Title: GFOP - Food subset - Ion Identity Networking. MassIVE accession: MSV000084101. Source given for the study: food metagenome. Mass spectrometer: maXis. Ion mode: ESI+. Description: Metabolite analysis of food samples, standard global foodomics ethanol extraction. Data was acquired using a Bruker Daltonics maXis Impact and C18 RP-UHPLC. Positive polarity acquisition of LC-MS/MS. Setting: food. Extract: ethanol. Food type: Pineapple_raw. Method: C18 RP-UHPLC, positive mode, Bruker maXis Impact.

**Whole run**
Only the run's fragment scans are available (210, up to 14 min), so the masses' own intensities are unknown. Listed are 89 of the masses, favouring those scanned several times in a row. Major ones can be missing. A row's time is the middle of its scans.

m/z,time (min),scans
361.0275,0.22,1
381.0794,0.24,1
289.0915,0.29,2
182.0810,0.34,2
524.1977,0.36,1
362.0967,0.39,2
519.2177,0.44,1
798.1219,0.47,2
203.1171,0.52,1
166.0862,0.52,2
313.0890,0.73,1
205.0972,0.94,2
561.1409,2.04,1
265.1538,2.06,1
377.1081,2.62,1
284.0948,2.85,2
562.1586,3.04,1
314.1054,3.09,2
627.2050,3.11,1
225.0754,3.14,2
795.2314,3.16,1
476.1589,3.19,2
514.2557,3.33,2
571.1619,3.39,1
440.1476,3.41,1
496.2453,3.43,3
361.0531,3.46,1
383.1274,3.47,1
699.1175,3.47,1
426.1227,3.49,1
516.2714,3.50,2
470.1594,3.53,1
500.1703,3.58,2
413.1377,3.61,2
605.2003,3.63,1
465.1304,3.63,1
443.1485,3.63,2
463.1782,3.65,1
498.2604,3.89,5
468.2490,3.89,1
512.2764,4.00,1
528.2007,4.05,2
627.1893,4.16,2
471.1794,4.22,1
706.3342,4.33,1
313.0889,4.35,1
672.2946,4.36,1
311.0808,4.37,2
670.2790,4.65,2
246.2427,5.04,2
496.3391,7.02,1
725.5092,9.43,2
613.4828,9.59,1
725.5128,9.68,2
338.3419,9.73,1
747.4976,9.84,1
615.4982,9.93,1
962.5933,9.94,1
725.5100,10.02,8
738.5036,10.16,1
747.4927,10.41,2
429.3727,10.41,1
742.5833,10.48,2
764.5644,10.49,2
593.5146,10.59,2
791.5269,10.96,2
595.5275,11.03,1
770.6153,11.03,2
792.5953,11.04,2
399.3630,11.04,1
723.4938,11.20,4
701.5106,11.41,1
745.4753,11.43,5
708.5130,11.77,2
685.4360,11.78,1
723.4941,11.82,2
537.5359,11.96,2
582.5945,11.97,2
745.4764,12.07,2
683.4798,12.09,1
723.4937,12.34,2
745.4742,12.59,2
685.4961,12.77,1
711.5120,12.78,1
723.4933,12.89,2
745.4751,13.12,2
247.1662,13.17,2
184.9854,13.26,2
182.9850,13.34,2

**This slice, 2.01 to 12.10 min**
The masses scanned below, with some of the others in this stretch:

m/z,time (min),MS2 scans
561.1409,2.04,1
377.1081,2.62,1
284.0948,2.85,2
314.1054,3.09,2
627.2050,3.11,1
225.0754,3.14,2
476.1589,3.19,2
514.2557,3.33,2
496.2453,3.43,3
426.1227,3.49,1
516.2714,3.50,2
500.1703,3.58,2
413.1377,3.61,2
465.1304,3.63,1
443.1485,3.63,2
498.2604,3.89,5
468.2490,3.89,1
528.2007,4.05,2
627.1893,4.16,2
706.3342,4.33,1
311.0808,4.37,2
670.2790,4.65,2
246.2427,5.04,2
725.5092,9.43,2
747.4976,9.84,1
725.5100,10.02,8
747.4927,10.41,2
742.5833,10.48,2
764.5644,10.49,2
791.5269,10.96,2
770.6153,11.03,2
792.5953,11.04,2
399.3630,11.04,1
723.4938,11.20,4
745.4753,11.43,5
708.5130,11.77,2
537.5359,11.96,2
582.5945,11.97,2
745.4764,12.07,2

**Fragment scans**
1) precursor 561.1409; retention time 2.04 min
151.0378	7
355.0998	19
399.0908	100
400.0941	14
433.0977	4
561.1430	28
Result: Candidate ion formulas, none certain: C17H30N4O15P+, score 0.10. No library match.

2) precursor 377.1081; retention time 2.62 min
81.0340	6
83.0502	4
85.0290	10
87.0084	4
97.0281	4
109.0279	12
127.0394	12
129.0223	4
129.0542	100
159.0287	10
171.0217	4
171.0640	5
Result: Tentatively Furaneol 4-(6-malonylglucoside), CC1=C(OC2OC(COC(=O)CC(=O)O)C(O)C(O)C2O)C(=O)C(C)O1 or a related isomer (C15H20O11, [M+H]+).

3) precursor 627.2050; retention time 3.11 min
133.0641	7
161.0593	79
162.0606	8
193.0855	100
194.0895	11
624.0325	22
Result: [2M+H]+ of C14H19NO5S; best candidate, uncertain: S-sinapyl-cysteine, COc1cc(C=CCSCC(N)C(=O)O)cc(OC)c1O. This ion alone may not settle the call.

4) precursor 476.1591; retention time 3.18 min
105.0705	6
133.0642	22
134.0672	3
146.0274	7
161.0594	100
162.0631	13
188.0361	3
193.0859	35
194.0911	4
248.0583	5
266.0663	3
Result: Best ion formula, uncertain: C20H30NO10S+.

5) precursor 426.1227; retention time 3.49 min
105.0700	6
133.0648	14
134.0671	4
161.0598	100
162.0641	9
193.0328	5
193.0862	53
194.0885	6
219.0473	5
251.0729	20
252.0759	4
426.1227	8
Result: Small ions: 105.0700 C8H9+. Formula: undetermined. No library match.

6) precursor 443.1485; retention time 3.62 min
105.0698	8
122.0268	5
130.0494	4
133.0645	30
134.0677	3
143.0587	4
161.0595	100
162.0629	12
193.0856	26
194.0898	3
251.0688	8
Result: Likely formula C19H26N2O8S ([M+H]+, ion C19H27N2O8S+). Likely class: Carboxylic acids and derivatives.
Structure candidates for C19H26N2O8S [M+H]+, most likely first:
- N-gamma-glutamyl-S-sinapyl-cysteine, COc1cc(C=CCSCC(NC(=O)CCC(N)C(=O)O)C(=O)O)cc(OC)c1O 27%
- none of these 73%

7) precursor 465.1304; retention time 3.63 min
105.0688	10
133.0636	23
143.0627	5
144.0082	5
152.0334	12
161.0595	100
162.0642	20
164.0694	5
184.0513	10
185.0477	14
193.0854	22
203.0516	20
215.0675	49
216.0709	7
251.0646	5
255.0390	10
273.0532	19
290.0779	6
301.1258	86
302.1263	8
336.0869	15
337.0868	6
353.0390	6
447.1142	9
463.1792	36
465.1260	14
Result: Comes out with scan 6, and the two masses fit one molecule, C19H26N2O8S, as [M+H]+ there and [M+Na]+ here. So this ion is probably C19H26N2NaO8S+.

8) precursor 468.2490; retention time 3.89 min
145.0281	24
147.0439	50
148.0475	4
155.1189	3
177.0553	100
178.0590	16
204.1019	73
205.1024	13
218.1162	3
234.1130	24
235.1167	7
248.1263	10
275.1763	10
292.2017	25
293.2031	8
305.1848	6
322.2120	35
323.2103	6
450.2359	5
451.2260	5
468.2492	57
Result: Tentatively COc1cc(C=CC(=O)NCCCCN(CCCN)C(=O)C=Cc2ccc(O)cc2)ccc1O or a related isomer (C26H33N3O5, [M+H]+).
Structure candidates for C26H33N3O5 [M+H]+, most likely first:
- COc1cc(C=CC(=O)NCCCCN(CCCN)C(=O)C=Cc2ccc(O)cc2)ccc1O 12%
- COc1cc(C=CC(=O)NCCCCNCCCNC(=O)C=Cc2ccc(O)cc2)ccc1O 11%
- COc1cc(C=CC(=O)N(CCCCN)CCCNC(=O)C=Cc2ccc(O)cc2)ccc1O 10%
- COc1cc(C=CC(=O)NCCCNCCCCNC(=O)C=Cc2ccc(O)cc2)ccc1O 5%
- none of these 62%

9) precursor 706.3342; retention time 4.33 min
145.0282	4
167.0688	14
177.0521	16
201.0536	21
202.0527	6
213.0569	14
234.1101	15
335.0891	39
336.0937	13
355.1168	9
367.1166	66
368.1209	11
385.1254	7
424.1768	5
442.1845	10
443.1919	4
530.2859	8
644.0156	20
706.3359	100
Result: Candidate ion formulas, none certain: C41H47F3NO6+, score 0.84. The first would be C41H46F3NO6 as [M+H]+. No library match.

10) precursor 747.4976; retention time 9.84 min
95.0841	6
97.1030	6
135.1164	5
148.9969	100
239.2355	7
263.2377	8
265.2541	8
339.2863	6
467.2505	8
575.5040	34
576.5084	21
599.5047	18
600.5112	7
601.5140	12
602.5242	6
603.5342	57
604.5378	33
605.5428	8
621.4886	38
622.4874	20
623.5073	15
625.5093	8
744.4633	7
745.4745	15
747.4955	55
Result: Likely formula C41H73O8P ([M+Na]+, ion C41H73NaO8P+). Likely class: Glycerophospholipids.

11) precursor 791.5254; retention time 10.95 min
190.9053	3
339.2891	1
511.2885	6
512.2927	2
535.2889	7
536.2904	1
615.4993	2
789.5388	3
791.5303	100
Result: Best ion formula, uncertain: C45H75O11+. A better scan would help confirm this.

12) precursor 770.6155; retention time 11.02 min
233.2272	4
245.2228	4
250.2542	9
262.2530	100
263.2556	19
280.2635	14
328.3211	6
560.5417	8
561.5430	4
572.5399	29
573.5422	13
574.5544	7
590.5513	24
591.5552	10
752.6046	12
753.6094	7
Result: [M+H]+ of HexCer 38:2;O3, C44H83NO9.

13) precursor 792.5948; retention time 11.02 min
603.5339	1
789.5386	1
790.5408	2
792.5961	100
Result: Comes out with scan 12, and together they fit one molecule, C44H83NO9, as [M+H]+ there and [M+Na]+ here. That would make the ion C44H83NNaO9+.

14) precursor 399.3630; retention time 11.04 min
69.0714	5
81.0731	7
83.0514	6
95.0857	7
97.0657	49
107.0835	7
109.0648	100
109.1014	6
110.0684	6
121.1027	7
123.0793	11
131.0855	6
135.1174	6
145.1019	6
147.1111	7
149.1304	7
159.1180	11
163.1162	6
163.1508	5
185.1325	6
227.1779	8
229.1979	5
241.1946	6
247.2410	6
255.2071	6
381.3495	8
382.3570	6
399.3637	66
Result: [M+H]+ of C28H46O; best candidate, uncertain: campest-4-en-3-one, CC(C)C(C)CCC(C)C1CCC2C3CCC4=CC(=O)CCC4(C)C3CCC12C. Likely class: Steroids and steroid derivatives.
Structure candidates for C28H46O [M+H]+, most likely first:
- campest-4-en-3-one, CC(C)C(C)CCC(C)C1CCC2C3CCC4=CC(=O)CCC4(C)C3CCC12C 67%
- CCC(C)CCCC(C)C1CCC2C3CCC4=CC(=O)CCC4(C)C3CCC12C 3%
- none of these 30%

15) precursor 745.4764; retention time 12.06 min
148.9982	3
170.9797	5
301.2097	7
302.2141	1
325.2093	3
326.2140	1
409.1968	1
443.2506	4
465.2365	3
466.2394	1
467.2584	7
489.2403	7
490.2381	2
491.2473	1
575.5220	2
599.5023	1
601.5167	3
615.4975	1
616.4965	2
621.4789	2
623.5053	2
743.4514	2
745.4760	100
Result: Likely formula C41H71O8P ([M+Na]+, ion C41H71NaO8P+). A better scan would help confirm this.

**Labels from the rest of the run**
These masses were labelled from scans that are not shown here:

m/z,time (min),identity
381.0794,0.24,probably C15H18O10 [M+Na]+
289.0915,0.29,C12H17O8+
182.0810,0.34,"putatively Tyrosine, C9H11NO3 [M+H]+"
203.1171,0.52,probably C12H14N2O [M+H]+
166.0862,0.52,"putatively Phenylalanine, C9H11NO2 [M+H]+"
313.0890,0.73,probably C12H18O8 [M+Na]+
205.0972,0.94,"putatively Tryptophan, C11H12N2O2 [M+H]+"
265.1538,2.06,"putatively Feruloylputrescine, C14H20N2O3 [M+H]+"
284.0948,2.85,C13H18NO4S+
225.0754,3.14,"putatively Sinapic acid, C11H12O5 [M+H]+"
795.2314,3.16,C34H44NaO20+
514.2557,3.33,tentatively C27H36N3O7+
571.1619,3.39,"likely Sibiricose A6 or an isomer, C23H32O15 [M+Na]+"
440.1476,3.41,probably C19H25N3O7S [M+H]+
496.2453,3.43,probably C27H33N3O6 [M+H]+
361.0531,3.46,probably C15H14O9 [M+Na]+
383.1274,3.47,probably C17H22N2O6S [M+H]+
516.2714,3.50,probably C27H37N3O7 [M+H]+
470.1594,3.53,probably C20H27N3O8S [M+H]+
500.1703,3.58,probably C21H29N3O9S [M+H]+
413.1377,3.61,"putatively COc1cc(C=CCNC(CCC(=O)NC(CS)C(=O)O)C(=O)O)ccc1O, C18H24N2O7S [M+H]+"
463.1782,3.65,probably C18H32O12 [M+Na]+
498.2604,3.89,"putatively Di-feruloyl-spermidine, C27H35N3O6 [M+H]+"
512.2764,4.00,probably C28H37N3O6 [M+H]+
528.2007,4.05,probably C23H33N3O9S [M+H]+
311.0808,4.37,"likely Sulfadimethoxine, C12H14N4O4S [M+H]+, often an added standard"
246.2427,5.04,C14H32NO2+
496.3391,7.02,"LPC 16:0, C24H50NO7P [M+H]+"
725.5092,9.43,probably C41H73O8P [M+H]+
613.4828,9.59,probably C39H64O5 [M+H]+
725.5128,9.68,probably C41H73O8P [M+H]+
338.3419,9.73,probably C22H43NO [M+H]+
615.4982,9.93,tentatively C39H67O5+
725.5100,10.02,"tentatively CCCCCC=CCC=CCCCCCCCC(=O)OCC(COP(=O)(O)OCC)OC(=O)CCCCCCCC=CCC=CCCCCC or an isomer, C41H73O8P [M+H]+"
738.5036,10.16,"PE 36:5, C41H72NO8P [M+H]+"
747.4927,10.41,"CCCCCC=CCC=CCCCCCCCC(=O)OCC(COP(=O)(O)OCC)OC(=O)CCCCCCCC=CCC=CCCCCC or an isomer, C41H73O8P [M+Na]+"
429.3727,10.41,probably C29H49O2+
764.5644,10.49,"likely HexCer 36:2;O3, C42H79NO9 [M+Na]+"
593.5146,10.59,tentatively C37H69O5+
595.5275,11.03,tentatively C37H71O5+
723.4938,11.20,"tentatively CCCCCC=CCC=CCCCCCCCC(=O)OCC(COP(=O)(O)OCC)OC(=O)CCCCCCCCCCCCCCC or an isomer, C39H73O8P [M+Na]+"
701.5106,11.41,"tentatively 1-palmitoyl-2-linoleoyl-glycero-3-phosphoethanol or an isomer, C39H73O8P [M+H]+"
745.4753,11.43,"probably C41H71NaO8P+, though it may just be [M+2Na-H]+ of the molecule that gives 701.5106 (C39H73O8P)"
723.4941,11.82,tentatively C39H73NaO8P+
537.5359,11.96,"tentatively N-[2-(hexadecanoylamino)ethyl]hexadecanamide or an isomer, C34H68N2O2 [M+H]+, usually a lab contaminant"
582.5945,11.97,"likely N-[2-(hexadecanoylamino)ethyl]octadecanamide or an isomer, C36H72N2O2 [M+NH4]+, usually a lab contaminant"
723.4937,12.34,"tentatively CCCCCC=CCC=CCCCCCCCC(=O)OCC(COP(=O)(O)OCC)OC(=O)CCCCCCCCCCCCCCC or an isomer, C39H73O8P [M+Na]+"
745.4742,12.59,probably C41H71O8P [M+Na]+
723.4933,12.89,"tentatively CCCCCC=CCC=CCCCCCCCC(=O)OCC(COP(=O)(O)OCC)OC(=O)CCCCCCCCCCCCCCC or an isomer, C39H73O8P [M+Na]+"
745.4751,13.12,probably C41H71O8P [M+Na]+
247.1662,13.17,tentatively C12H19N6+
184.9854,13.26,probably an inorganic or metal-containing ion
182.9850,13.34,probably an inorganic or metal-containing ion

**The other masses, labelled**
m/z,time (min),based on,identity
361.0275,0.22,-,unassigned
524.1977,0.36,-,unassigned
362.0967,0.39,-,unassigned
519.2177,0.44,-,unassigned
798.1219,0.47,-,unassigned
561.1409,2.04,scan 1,unassigned
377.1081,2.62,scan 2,"tentatively Furaneol 4-(6-malonylglucoside) or an isomer, C15H20O11 [M+H]+"
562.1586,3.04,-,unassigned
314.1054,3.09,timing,probably [M+H]+ of the molecule that gives 627.2050 (tentatively S-sinapyl-cysteine)
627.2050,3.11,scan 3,"tentatively S-sinapyl-cysteine, C14H19NO5S [2M+H]+"
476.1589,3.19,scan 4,tentatively C20H30NO10S+
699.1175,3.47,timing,probably [2M+Na]+ of the molecule that gives 361.0531 (C15H14O9)
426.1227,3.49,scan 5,unassigned
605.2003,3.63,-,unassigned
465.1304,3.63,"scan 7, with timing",probably [M+Na]+ of the molecule that gives 443.1485 (C19H26N2O8S)
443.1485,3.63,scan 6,probably C19H26N2O8S [M+H]+
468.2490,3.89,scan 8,"tentatively COc1cc(C=CC(=O)NCCCCN(CCCN)C(=O)C=Cc2ccc(O)cc2)ccc1O or an isomer, C26H33N3O5 [M+H]+"
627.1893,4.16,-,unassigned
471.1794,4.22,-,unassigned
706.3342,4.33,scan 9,unassigned
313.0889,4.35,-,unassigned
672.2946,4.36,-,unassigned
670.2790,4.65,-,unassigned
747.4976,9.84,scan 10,probably C41H73O8P [M+Na]+
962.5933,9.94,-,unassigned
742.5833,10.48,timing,probably [M+H]+ of the molecule that gives 764.5644 (likely HexCer 36:2;O3)
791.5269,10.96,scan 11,tentatively C45H75O11+
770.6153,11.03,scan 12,"HexCer 38:2;O3, C44H83NO9 [M+H]+"
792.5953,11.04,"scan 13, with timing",probably [M+Na]+ of the molecule that gives 770.6153 (HexCer 38:2;O3)
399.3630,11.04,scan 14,"tentatively campest-4-en-3-one, C28H46O [M+H]+"
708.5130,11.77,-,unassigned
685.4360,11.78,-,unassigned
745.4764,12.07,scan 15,probably C41H71O8P [M+Na]+
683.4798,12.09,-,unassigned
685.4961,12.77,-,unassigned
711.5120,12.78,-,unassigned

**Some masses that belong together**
- At 3.11 min, 2 masses probably come from one molecule, tentatively S-sinapyl-cysteine (C14H19NO5S): 627.2050 [2M+H]+ and 314.1054 [M+H]+.
- At 3.46 min, 2 masses probably come from one molecule, C15H14O9: 361.0531 [M+Na]+ and 699.1175 [2M+Na]+.
- At 3.63 min, 2 masses probably come from one molecule, C19H26N2O8S: 443.1485 [M+H]+ and 465.1304 [M+Na]+.
- At 10.49 min, 2 masses probably come from one molecule, likely HexCer 36:2;O3 (C42H79NO9): 764.5644 [M+Na]+ and 742.5833 [M+H]+.
- At 11.03 min, 2 masses probably come from one molecule, HexCer 38:2;O3 (C44H83NO9): 770.6153 [M+H]+ and 792.5953 [M+Na]+.